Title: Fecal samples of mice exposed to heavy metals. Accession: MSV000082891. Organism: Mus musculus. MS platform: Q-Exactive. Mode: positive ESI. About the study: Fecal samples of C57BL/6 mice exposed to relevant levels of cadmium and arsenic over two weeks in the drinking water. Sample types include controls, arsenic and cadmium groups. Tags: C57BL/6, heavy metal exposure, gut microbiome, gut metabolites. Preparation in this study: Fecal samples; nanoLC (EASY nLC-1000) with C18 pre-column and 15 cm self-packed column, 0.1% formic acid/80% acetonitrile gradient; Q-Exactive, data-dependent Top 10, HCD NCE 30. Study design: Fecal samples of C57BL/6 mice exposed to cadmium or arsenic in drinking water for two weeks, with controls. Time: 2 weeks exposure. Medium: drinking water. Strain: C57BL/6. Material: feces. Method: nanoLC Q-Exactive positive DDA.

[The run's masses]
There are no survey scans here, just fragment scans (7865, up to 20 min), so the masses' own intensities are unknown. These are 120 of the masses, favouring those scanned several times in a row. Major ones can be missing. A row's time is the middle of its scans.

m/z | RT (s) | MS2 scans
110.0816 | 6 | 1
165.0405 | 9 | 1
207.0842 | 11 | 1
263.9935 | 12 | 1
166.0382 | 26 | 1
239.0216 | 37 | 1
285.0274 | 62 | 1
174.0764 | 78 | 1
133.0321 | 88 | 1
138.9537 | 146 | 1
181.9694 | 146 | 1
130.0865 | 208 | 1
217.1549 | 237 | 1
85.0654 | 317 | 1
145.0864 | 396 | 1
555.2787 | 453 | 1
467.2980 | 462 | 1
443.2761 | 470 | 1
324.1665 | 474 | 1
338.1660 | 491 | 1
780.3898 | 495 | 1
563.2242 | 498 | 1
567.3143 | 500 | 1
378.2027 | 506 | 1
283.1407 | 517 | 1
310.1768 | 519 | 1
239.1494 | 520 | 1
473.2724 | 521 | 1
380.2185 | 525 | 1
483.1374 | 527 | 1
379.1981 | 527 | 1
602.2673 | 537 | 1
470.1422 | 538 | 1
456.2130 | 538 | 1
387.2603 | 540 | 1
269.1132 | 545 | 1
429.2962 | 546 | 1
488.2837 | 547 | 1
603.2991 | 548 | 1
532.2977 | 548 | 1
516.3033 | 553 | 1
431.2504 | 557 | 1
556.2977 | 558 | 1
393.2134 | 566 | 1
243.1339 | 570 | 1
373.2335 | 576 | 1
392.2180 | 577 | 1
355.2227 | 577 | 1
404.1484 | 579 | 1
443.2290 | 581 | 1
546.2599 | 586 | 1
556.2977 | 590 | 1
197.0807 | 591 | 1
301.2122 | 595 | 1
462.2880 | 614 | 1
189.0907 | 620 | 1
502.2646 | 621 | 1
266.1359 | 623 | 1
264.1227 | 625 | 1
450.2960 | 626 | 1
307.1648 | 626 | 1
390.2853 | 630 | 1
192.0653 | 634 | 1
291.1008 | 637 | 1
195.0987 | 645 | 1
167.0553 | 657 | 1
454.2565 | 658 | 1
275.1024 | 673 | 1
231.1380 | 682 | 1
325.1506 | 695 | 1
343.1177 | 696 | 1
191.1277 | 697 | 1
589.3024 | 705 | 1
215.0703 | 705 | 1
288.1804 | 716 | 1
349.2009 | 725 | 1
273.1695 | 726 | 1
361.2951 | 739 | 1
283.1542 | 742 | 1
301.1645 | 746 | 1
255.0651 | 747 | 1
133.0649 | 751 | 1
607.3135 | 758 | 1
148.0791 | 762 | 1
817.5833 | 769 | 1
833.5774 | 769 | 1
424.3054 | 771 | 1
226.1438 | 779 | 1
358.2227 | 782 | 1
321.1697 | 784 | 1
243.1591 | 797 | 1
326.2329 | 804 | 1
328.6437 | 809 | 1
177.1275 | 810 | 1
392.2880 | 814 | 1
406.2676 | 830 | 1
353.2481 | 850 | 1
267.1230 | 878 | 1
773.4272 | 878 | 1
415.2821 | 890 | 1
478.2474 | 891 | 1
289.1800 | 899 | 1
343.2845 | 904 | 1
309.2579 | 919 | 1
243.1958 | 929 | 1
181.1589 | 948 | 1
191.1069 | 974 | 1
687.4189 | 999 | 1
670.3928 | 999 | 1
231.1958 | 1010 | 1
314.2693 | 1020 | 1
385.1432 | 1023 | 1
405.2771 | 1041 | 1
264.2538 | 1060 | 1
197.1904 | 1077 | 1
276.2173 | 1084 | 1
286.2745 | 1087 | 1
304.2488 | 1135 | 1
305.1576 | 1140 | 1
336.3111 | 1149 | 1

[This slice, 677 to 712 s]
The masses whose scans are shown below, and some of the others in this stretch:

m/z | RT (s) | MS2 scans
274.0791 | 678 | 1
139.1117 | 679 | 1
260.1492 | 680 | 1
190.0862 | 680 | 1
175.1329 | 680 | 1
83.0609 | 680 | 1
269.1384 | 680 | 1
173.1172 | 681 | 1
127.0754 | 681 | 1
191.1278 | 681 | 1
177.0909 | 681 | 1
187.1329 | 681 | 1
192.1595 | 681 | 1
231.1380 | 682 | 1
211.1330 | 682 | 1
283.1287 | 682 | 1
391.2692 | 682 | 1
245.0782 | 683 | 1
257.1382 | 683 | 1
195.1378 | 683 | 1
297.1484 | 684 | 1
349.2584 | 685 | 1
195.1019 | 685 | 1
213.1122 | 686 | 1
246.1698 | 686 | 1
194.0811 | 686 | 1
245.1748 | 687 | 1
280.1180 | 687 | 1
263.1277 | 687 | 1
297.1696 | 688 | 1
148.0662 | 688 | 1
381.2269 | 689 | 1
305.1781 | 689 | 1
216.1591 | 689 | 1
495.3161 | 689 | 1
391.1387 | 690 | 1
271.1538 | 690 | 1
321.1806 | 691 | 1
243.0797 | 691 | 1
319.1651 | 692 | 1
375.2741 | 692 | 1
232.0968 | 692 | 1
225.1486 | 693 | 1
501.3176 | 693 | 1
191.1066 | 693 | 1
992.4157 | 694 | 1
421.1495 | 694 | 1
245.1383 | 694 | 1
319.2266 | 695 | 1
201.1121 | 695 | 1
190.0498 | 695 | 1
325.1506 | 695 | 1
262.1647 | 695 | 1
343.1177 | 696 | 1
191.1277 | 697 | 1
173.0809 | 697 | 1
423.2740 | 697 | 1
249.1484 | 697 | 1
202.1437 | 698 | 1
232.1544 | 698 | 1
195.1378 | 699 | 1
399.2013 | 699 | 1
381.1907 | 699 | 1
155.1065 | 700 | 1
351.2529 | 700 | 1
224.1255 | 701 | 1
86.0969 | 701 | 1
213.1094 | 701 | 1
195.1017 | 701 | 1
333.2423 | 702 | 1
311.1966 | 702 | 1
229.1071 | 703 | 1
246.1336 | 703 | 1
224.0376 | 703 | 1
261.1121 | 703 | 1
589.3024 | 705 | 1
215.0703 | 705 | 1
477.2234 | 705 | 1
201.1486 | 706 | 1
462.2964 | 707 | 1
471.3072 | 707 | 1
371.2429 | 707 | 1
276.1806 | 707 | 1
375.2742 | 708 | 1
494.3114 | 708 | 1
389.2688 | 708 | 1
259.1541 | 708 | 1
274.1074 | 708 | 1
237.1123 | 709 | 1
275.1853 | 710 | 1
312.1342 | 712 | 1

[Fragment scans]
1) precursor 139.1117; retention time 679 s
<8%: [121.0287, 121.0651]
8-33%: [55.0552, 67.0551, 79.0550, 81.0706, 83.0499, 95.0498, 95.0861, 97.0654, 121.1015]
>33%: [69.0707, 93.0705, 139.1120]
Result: Level 3: related to the [M+H-2H2O]+ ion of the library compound, CC(C)(O)C1CC=C(CCO)C(O)C1, with -C2H2 (-26.0157 Da). That gives C9H15O+. The scaffold is a hypothesis.
Assigned peaks: 139.1120 = C9H15O+ precursor | 121.1015 = C9H13+ (H2O lost) | 97.0654 = C6H9O+ (C3H6 lost) | 95.0861 = C7H11+ (C2H4O lost) | 95.0498 = C6H7O+ (C3H8 lost) | 93.0705 = C7H9+ (C2H6O lost) | 83.0499 = C5H7O+ (C4H8 lost) | 81.0706 = C6H9+ (C3H6O lost) | 79.0550 = C6H7+ (C3H8O lost) | 69.0707 = C5H9+ (C4H6O lost) | 67.0551 = C5H7+ (C4H8O lost) | 55.0552 = C4H7+ (C5H8O lost)

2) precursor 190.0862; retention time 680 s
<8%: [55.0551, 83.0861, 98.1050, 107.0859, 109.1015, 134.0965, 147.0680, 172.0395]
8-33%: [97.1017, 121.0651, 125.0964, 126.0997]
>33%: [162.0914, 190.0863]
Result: Ion formula C11H12NO2+; adduct and structure open. This scan alone may not settle the call.

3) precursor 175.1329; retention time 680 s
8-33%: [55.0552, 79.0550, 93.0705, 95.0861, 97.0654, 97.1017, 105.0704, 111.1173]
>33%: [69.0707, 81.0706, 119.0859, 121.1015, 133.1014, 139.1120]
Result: Likely formula C9H18O3 ([M+H]+, ion C9H19O3+).
Assigned peaks: 139.1120 = C9H15O+ (2 H2O lost) | 121.1015 = C9H13+ (3 H2O lost) | 111.1173 = C8H15+ (CH2O2 + H2O lost) | 105.0704 = C8H9+ | 97.1017 = C7H13+ (C2H6O3 lost) | 97.0654 = C6H9O+ | 95.0861 = C7H11+ | 93.0705 = C7H9+ | 81.0706 = C6H9+ | 79.0550 = C6H7+ | 69.0707 = C5H9+ (C4H10O3 lost) | 55.0552 = C4H7+ (C5H12O3 lost)
Structure candidates for C9H18O3 [M+H]+, most likely first: 0.11 9-Hydroxynonanoic acid, O=C(O)CCCCCCCCO | 0.04 Nonanoic acid, 3-hydroxy-, (S)-, CCCCCCC(O)CC(=O)O | 0.85 other

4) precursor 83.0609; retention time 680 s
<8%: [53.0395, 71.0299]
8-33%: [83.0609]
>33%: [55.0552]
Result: Likely formula C4H6N2 ([M+H]+, ion C4H7N2+).

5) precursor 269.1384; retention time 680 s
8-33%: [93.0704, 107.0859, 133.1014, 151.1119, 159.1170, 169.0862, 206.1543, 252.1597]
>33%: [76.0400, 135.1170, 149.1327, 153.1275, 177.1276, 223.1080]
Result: Ion formula C14H21O5+; adduct and structure open. This scan alone may not settle the call.
Assigned peaks: 177.1276 = C12H17O+ (C2H4O4 lost) | 169.0862 = C9H13O3+ (C5H8O2 lost) | 159.1170 = C12H15+ (C2H6O5 lost) | 153.1275 = C10H17O+ (C4H4O4 lost) | 151.1119 = C10H15O+ (C4H6O4 lost) | 149.1327 = C11H17+ (C3H4O5 lost) | 135.1170 = C10H15+ (C4H6O5 lost) | 133.1014 = C10H13+ (C4H8O5 lost) | 107.0859 = C8H11+ (C6H10O5 lost) | 93.0704 = C7H9+ (C7H12O5 lost)

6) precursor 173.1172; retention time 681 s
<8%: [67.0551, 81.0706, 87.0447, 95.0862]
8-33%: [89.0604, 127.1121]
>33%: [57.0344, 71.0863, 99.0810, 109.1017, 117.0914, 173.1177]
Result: Ion formula C9H17O3+; adduct and structure open. This scan alone may not settle the call.
Assigned peaks: 173.1177 = C9H17O3+ precursor | 127.1121 = C8H15O+ (CH2O2 lost) | 117.0914 = C6H13O2+ (C3H4O lost) | 109.1017 = C8H13+ (CH2O2 + H2O lost) | 99.0810 = C6H11O+ (C3H6O2 lost) | 95.0862 = C7H11+ (C2H6O3 lost) | 89.0604 = C4H9O2+ (C5H8O lost) | 87.0447 = C4H7O2+ (C5H10O lost) | 81.0706 = C6H9+ (C3H8O3 lost) | 71.0863 = C5H11+ (C4H6O3 lost) | 67.0551 = C5H7+ (C4H10O3 lost) | 57.0344 = C3H5O+ (C6H12O2 lost)

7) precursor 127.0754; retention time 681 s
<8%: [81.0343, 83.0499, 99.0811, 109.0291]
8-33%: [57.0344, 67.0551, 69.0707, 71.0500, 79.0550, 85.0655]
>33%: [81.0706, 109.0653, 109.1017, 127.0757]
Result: Likely formula C7H10O2 ([M+H]+, ion C7H11O2+).
Assigned peaks: 127.0757 = C7H11O2+ precursor | 109.0653 = C7H9O+ (H2O lost) | 99.0811 = C6H11O+ (CO lost) | 85.0655 = C5H9O+ (C2H2O lost) | 83.0499 = C5H7O+ (C2H4O lost) | 81.0706 = C6H9+ (CH2O2 lost) | 81.0343 = C5H5O+ (C2H6O lost) | 79.0550 = C6H7+ (CH4O2 lost) | 71.0500 = C4H7O+ (C3H4O lost) | 69.0707 = C5H9+ (C2H2O2 lost) | 67.0551 = C5H7+ (C2H4O2 lost) | 57.0344 = C3H5O+ (C4H6O lost)

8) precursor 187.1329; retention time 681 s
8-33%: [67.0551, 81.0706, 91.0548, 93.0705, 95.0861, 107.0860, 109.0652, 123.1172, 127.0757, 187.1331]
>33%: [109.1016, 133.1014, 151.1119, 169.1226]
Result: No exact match. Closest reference: 3-hydroxylauric acid, CCCCCCCCCC(O)CC(=O)O ([M+H]+ 217.1798), shifted by -30.0470 (-C2H6). Likely C10H18O3, observed as [M+H]+. The scaffold is a hypothesis.
Assigned peaks: 187.1331 = C10H19O3+ precursor | 169.1226 = C10H17O2+ (H2O lost) | 151.1119 = C10H15O+ (2 H2O lost) | 133.1014 = C10H13+ (3 H2O lost) | 127.0757 = C7H11O2+ (C3H8O lost) | 123.1172 = C9H15+ (CH2O2 + H2O lost) | 109.1016 = C8H13+ (C2H6O3 lost) | 109.0652 = C7H9O+ | 107.0860 = C8H11+ | 95.0861 = C7H11+ (C3H8O3 lost) | 93.0705 = C7H9+ | 91.0548 = C7H7+ | 81.0706 = C6H9+ (C4H10O3 lost) | 67.0551 = C5H7+ (C5H12O3 lost)

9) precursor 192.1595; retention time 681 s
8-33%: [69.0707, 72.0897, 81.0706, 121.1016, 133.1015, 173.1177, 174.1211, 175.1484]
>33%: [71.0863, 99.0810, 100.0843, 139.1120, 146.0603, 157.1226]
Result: Comes out with scan 3, and together they fit one molecule, C9H18O3, as [M+H]+ there and [M+NH4]+ here. So this ion is probably C9H22NO3+.
Assigned peaks: 157.1226 = C9H17O2+ (H2O + NH3 lost) | 139.1120 = C9H15O+ (2 H2O + NH3 lost) | 121.1016 = C9H13+ | 99.0810 = C6H11O+ | 81.0706 = C6H9+ | 71.0863 = C5H11+ (C4H11NO3 lost) | 69.0707 = C5H9+

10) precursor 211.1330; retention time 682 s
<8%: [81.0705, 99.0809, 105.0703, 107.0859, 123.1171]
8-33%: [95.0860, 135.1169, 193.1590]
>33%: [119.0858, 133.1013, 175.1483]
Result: Likely formula C12H18O3 ([M+H]+, ion C12H19O3+).
Assigned peaks: 135.1169 = C10H15+ (C2H4O3 lost) | 133.1013 = C10H13+ (C2H6O3 lost) | 123.1171 = C9H15+ (C3H4O3 lost) | 119.0858 = C9H11+ (C3H8O3 lost) | 107.0859 = C8H11+ (C4H8O3 lost) | 105.0703 = C8H9+ (C4H10O3 lost) | 99.0809 = C6H11O+ (C6H8O2 lost) | 95.0860 = C7H11+ (C5H8O3 lost) | 81.0705 = C6H9+ (C6H10O3 lost)

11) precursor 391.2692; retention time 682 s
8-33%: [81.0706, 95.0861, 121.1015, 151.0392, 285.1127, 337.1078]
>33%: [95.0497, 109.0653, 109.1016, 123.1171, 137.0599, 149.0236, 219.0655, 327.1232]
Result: Fragments with one fitting formula: 123.1171 C9H15+, 121.1015 C9H13+, 109.1016 C8H13+, 109.0653 C7H9O+, 95.0861 C7H11+, 95.0497 C6H7O+, 81.0706 C6H9+.

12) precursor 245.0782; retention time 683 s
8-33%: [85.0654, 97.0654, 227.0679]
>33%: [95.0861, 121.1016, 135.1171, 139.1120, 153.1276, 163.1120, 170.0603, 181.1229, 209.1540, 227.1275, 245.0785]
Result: Neutral losses: H2O to 227.0679. Fragments with one fitting formula: 121.1016 C9H13+, 97.0654 C6H9O+, 95.0861 C7H11+, 85.0654 C5H9O+.

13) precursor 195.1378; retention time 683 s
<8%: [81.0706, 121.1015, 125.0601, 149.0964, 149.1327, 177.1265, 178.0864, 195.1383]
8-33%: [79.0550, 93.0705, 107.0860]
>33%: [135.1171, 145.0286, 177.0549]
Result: Ion formula C12H19O2+; adduct and structure open. Some main peaks are unassigned, so the spectrum may be mixed.

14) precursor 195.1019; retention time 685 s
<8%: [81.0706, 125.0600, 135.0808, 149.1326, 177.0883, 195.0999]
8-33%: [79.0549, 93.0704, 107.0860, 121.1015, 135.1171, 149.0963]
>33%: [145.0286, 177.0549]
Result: Likely formula C11H14O3 ([M+H]+, ion C11H15O3+). Some main peaks are unassigned, so the spectrum may be mixed.

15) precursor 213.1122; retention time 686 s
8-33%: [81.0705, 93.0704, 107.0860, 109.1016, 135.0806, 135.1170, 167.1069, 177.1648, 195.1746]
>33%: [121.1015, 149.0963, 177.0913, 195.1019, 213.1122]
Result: Ion formula C11H17O4+; adduct and structure open.
Assigned peaks: 213.1122 = C11H17O4+ precursor | 195.1019 = C11H15O3+ (H2O lost) | 177.0913 = C11H13O2+ (2 H2O lost) | 167.1069 = C10H15O2+ (CH2O2 lost) | 149.0963 = C10H13O+ (CH2O2 + H2O lost) | 135.1170 = C10H15+ (CH2O4 lost) | 135.0806 = C9H11O+ (C2H6O3 lost) | 121.1015 = C9H13+ (C2H4O4 lost) | 109.1016 = C8H13+ (C3H4O4 lost) | 107.0860 = C8H11+ (C3H6O4 lost) | 93.0704 = C7H9+ (C4H8O4 lost) | 81.0705 = C6H9+ (C5H8O4 lost)

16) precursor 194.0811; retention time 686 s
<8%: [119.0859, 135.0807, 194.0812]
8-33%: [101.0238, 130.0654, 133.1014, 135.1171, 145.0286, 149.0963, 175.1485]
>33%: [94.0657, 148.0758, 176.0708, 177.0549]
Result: Tentatively 4-Anilino-4-oxobutanoic acid, O=C(O)CCC(=O)Nc1ccccc1 (C10H11NO3, [M+H]+).
Assigned peaks: 194.0812 = C10H12NO3+ precursor | 177.0549 = C10H9O3+ (NH3 lost) | 176.0708 = C10H10NO2+ (H2O lost) | 148.0758 = C9H10NO+ (CH2O2 lost) | 145.0286 = C9H5O2+ | 135.0807 = C9H11O+ (CHNO2 lost) | 130.0654 = C9H8N+ (CH2O2 + H2O lost) | 119.0859 = C9H11+ (CHNO3 lost) | 101.0238 = C4H5O3+ (C6H7N lost) | 94.0657 = C6H8N+ (C4H4O3 lost)
Structure candidates for C10H11NO3 [M+H]+, most likely first: 0.67 4-Anilino-4-oxobutanoic acid, O=C(O)CCC(=O)Nc1ccccc1 | 0.33 other

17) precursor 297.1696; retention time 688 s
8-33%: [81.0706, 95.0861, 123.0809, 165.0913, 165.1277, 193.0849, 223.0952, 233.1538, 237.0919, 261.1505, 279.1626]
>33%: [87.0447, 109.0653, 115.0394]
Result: Ion formula probably C16H25O5+. This scan alone may not settle the call.
Assigned peaks: 261.1505 = C16H21O3+ (2 H2O lost) | 233.1538 = C15H21O2+ (CH2O2 + H2O lost) | 165.1277 = C11H17O+ (C5H8O4 lost) | 165.0913 = C10H13O2+ (C6H12O3 lost) | 123.0809 = C8H11O+ (C8H14O4 lost) | 115.0394 = C5H7O3+ (C11H18O2 lost) | 109.0653 = C7H9O+ (C9H16O4 lost) | 95.0861 = C7H11+ | 87.0447 = C4H7O2+ | 81.0706 = C6H9+

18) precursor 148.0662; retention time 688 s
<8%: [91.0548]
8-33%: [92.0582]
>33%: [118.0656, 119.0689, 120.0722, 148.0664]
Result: Neutral losses: CO to 120.0722.

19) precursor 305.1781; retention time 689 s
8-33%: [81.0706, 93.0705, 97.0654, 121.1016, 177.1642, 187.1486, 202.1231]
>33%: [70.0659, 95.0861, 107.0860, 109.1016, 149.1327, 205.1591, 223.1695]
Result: Ranked ion formulas (unconfirmed): C18H26ClN2+ 0.39. Fragments with one fitting formula: 149.1327 C11H17+, 121.1016 C9H13+, 109.1016 C8H13+, 107.0860 C8H11+, 97.0654 C6H9O+, 95.0861 C7H11+, 93.0705 C7H9+, 81.0706 C6H9+, 70.0659 C4H8N+.

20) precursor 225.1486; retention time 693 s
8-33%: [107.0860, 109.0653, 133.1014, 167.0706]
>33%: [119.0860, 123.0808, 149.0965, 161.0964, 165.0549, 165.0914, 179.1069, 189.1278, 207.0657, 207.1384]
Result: Likely formula C13H20O3 ([M+H]+, ion C13H21O3+).
Assigned peaks: 207.1384 = C13H19O2+ (H2O lost) | 189.1278 = C13H17O+ (2 H2O lost) | 179.1069 = C11H15O2+ (C2H6O lost) | 167.0706 = C9H11O3+ (C4H10 lost) | 165.0914 = C10H13O2+ (C3H8O lost) | 161.0964 = C11H13O+ | 149.0965 = C10H13O+ (C3H8O2 lost) | 133.1014 = C10H13+ (C3H8O3 lost) | 123.0808 = C8H11O+ (C5H10O2 lost) | 119.0860 = C9H11+ (C4H10O3 lost) | 109.0653 = C7H9O+ (C6H12O2 lost) | 107.0860 = C8H11+ (C5H10O3 lost)

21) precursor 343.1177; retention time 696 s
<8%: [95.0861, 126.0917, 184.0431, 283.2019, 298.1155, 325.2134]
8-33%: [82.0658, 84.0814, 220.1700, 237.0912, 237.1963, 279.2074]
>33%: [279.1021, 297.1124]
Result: Likely formula C19H18O6 ([M+H]+, ion C19H19O6+).
Assigned peaks: 297.1124 = C18H17O4+ (CH2O2 lost) | 279.1021 = C18H15O3+ (CH2O2 + H2O lost) | 237.0912 = C16H13O2+ (C3H6O4 lost) | 95.0861 = C7H11+

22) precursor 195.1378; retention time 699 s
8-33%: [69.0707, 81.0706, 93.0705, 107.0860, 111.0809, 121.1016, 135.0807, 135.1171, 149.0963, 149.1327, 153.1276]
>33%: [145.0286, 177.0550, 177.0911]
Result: Ion formula C12H19O2+; adduct and structure open. Some main peaks are unassigned, so the spectrum may be mixed.

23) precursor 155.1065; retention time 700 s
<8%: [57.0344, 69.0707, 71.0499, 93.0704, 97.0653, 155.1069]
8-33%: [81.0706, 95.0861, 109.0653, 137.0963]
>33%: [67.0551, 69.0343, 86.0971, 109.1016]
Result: Neutral losses: H2O to 137.0963, CH2O2 to 109.1016, C2H4O2 to 95.0861. Fragments with one fitting formula: 109.1016 C8H13+, 109.0653 C7H9O+, 97.0653 C6H9O+, 95.0861 C7H11+, 93.0704 C7H9+, 86.0971 C5H12N+, 81.0706 C6H9+, 71.0499 C4H7O+, 69.0707 C5H9+, 69.0343 C4H5O+, 67.0551 C5H7+.

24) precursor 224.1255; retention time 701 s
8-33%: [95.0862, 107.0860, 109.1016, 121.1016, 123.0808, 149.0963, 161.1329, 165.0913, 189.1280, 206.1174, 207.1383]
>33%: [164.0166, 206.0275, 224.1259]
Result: Ion formula C10H19NNaO3+; adduct and structure open. This ion alone may not settle the call.

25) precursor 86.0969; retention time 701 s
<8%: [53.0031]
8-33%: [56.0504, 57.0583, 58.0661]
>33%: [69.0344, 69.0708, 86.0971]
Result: Likely formula C5H11N ([M+H]+, ion C5H12N+).
Assigned peaks: 86.0971 = C5H12N+ precursor | 69.0708 = C5H9+ (NH3 lost) | 58.0661 = C3H8N+ (C2H4 lost) | 56.0504 = C3H6N+ (C2H6 lost)
Structure candidates for C5H11N [M+H]+, most likely first: 0.15 pentan-2-imine, CCCC(C)=N | 0.10 Piperidine, C1CCNCC1 | 0.75 other

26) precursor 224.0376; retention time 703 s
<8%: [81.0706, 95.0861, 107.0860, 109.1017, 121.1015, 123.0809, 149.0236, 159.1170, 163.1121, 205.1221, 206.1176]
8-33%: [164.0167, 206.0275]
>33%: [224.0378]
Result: Likely formula C10H9NO3S ([M+H]+, ion C10H10NO3S+).

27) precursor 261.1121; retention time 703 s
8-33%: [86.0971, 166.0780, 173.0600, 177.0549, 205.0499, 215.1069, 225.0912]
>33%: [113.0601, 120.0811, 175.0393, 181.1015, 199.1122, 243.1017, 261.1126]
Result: Neutral losses: H2O to 243.1017, 2 H2O to 225.0912, CH2O2 to 215.1069, C4H8 to 205.0499. Fragments with one fitting formula: 120.0811 C8H10N+, 86.0971 C5H12N+.

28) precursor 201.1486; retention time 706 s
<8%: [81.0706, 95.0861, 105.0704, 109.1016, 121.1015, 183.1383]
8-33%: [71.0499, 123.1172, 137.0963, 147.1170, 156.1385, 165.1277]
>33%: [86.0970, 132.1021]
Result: Neutral losses: 2 H2O to 165.1277, 3 H2O to 147.1170. Fragments with one fitting formula: 123.1172 C9H15+, 109.1016 C8H13+, 81.0706 C6H9+, 71.0499 C4H7O+.

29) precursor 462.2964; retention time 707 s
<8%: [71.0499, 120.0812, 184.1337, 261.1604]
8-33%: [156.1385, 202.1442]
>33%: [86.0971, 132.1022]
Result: Likely formula C25H39N3O5 ([M+H]+, ion C25H40N3O5+).
Assigned peaks: 261.1604 = C15H21N2O2+ | 202.1442 = C10H20NO3+ | 184.1337 = C10H18NO2+ | 156.1385 = C9H18NO+ | 132.1022 = C6H14NO2+ | 120.0812 = C8H10N+ | 86.0971 = C5H12N+ | 71.0499 = C4H7O+

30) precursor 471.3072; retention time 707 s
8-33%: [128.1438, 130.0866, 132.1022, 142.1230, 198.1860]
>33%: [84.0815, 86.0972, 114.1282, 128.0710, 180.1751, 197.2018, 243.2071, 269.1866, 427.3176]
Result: Ion formula probably C24H43N2O7+. This ion alone may not settle the call.
Assigned peaks: 427.3176 = C23H43N2O5+ (CO2 lost) | 269.1866 = C14H25N2O3+ | 243.2071 = C13H27N2O2+ | 198.1860 = C12H24NO+ | 197.2018 = C12H25N2+ | 180.1751 = C12H22N+ | 142.1230 = C8H16NO+ | 132.1022 = C6H14NO2+ | 130.0866 = C6H12NO2+ | 128.1438 = C8H18N+ | 128.0710 = C6H10NO2+ | 114.1282 = C7H16N+ | 86.0972 = C5H12N+ | 84.0815 = C5H10N+

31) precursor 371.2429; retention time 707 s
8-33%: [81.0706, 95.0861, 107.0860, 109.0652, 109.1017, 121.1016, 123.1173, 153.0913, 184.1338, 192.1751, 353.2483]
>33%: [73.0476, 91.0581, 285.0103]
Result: Ion formula probably C20H35O6+. This ion alone may not settle the call. Some main peaks are unassigned, so the spectrum may be mixed.

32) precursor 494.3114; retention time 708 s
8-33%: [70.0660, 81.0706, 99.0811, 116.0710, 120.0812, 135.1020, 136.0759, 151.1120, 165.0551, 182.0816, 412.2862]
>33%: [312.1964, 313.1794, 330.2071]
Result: Ion formula probably C27H44NO7+.
Assigned peaks: 412.2862 = C26H38NO3+ | 330.2071 = C20H28NO3+ (C7H16O4 lost) | 182.0816 = C9H12NO3+ | 165.0551 = C9H9O3+ | 151.1120 = C10H15O+ | 136.0759 = C8H10NO+ | 135.1020 = C6H15O3+ | 120.0812 = C8H10N+ | 116.0710 = C5H10NO2+ | 99.0811 = C6H11O+ | 81.0706 = C6H9+ | 70.0660 = C4H8N+

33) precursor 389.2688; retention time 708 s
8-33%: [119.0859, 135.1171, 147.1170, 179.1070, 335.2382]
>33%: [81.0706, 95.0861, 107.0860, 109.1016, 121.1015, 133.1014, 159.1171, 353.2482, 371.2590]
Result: Neutral losses: H2O to 371.2590, 2 H2O to 353.2482, 3 H2O to 335.2382. Fragments with one fitting formula: 159.1171 C12H15+, 147.1170 C11H15+, 135.1171 C10H15+, 133.1014 C10H13+, 121.1015 C9H13+, 119.0859 C9H11+, 109.1016 C8H13+, 107.0860 C8H11+, 95.0861 C7H11+, 81.0706 C6H9+.

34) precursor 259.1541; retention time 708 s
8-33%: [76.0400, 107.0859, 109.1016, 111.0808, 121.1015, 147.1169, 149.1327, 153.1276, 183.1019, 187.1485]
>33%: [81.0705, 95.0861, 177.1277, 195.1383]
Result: Ion formula probably C13H23O5+.
Assigned peaks: 195.1383 = C12H19O2+ (CH2O2 + H2O lost) | 183.1019 = C10H15O3+ (C3H8O2 lost) | 177.1277 = C12H17O+ | 153.1276 = C10H17O+ (C3H6O4 lost) | 149.1327 = C11H17+ (C2H6O5 lost) | 147.1169 = C11H15+ | 121.1015 = C9H13+ (C4H10O5 lost) | 111.0808 = C7H11O+ (C6H12O4 lost) | 109.1016 = C8H13+ (C5H10O5 lost) | 107.0859 = C8H11+ (C5H12O5 lost) | 95.0861 = C7H11+ (C6H12O5 lost) | 81.0705 = C6H9+ (C7H14O5 lost)

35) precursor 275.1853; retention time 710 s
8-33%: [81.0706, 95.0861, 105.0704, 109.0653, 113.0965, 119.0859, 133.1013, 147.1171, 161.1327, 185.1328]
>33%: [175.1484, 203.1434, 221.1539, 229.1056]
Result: Neutral losses: 3 H2O to 221.1539. Fragments with one fitting formula: 113.0965 C7H13O+, 105.0704 C8H9+, 95.0861 C7H11+, 81.0706 C6H9+.

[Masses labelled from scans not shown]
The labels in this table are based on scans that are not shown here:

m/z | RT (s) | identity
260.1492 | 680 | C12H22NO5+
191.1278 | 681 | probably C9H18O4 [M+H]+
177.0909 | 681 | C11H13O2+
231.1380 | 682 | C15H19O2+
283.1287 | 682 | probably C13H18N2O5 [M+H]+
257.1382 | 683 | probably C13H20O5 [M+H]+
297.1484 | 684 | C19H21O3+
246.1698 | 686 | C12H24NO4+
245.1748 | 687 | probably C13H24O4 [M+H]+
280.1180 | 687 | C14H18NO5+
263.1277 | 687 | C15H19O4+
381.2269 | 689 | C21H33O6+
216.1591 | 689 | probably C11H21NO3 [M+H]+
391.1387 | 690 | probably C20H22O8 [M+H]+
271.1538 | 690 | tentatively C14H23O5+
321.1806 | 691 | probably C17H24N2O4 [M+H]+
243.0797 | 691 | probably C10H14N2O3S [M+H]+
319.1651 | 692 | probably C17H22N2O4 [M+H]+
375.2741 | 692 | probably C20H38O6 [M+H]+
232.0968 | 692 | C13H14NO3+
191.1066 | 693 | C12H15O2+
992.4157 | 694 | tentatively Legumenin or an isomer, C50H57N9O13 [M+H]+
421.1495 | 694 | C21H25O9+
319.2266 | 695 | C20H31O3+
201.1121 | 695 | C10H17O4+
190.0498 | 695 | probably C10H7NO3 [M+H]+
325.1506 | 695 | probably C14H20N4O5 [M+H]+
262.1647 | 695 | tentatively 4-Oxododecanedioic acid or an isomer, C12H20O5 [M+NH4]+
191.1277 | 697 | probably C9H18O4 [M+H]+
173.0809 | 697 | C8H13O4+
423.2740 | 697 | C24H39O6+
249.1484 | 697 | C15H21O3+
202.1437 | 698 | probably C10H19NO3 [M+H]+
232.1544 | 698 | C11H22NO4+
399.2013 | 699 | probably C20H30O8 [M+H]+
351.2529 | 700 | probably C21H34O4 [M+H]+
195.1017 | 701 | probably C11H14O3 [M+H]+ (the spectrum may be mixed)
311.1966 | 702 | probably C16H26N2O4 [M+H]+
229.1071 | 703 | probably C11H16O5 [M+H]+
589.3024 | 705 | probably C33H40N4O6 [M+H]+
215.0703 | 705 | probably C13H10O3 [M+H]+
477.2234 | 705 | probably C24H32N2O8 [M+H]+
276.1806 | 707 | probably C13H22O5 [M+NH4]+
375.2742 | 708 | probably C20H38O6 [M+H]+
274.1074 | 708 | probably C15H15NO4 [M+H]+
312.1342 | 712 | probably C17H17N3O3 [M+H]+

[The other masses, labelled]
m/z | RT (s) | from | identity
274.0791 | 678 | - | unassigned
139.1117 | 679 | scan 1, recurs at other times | C9H15O+ (perhaps background, or a peak's tail)
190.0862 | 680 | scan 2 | probably C11H12NO2+
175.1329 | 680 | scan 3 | probably C9H18O3 [M+H]+
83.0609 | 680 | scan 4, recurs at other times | probably C4H6N2 [M+H]+ (perhaps background, or a peak's tail)
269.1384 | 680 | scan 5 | probably C14H21O5+
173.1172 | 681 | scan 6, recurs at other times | probably C9H17O3+ (perhaps background, or a peak's tail)
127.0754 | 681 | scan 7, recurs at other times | probably C7H10O2 [M+H]+ (perhaps background, or a peak's tail)
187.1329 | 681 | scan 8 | probably C10H18O3 [M+H]+
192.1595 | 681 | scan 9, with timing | probably [M+NH4]+ of the molecule that gives 175.1329 (C9H18O3)
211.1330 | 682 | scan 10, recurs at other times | probably C12H18O3 [M+H]+ (perhaps background, or a peak's tail)
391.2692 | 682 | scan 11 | unassigned
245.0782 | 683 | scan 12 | unassigned
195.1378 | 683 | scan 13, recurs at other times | probably C12H19O2+ (the spectrum may be mixed) (perhaps background, or a peak's tail)
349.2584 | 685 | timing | probably [2M+H]+ of the molecule that gives 175.1329 (C9H18O3)
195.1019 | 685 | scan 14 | probably C11H14O3 [M+H]+ (the spectrum may be mixed)
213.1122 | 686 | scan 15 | C11H17O4+
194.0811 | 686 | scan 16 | tentatively 4-Anilino-4-oxobutanoic acid, C10H11NO3 [M+H]+
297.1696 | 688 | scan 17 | tentatively C16H25O5+
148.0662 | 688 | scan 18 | unassigned
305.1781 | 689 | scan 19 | unassigned
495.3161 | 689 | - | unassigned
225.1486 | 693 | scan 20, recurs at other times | probably C13H20O3 [M+H]+ (perhaps background, or a peak's tail)
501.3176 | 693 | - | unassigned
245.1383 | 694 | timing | probably [M+H]+ of the molecule that gives 262.1647 (tentatively 4-Oxododecanedioic acid or an isomer)
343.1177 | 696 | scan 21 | probably C19H18O6 [M+H]+
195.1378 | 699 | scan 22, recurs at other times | probably C12H19O2+ (the spectrum may be mixed) (perhaps background, or a peak's tail)
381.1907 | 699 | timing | probably [M+H-H2O]+ of the molecule that gives 399.2013 (C20H30O8)
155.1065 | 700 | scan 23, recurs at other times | unassigned (perhaps background, or a peak's tail)
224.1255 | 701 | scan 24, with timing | probably [M+Na]+ of the molecule that gives 202.1437 (C10H19NO3)
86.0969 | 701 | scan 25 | probably C5H11N [M+H]+
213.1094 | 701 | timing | probably [M+Na]+ of the molecule that gives 191.1277 (C9H18O4)
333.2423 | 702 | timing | probably [M+H-H2O]+ of the molecule that gives 351.2529 (C21H34O4)
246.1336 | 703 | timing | probably [M+NH4]+ of the molecule that gives 229.1071 (C11H16O5)
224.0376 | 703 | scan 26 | probably C10H9NO3S [M+H]+
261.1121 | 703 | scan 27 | unassigned
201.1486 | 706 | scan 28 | unassigned
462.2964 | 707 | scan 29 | probably C25H39N3O5 [M+H]+
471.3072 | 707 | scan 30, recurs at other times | tentatively C24H43N2O7+ (perhaps background, or a peak's tail)
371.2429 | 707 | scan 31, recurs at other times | tentatively C20H35O6+ (the spectrum may be mixed) (perhaps background, or a peak's tail)
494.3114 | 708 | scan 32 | tentatively C27H44NO7+
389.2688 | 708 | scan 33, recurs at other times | unassigned (perhaps background, or a peak's tail)
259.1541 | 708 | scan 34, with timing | probably [M+H]+ of the molecule that gives 276.1806 (C13H22O5)
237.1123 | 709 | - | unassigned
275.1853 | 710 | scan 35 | unassigned

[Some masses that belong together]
- At 680 s, 3 masses probably come from one molecule, C9H18O3: 175.1329 [M+H]+, 192.1595 [M+NH4]+ and 349.2584 [2M+H]+.
- At 695 s, 2 masses probably come from one molecule, tentatively 4-Oxododecanedioic acid or an isomer (C12H20O5): 262.1647 [M+NH4]+ and 245.1383 [M+H]+.
- At 697 s, 2 masses probably come from one molecule, C9H18O4: 191.1277 [M+H]+ and 213.1094 [M+Na]+.
- At 698 s, 2 masses probably come from one molecule, C10H19NO3: 202.1437 [M+H]+ and 224.1255 [M+Na]+.
- At 699 s, 2 masses probably come from one molecule, C20H30O8: 399.2013 [M+H]+ and 381.1907 [M+H-H2O]+.
- At 700 s, 2 masses probably come from one molecule, C21H34O4: 351.2529 [M+H]+ and 333.2423 [M+H-H2O]+.
- At 703 s, 2 masses probably come from one molecule, C11H16O5: 229.1071 [M+H]+ and 246.1336 [M+NH4]+.
- At 707 s, 2 masses probably come from one molecule, C13H22O5: 276.1806 [M+NH4]+ and 259.1541 [M+H]+.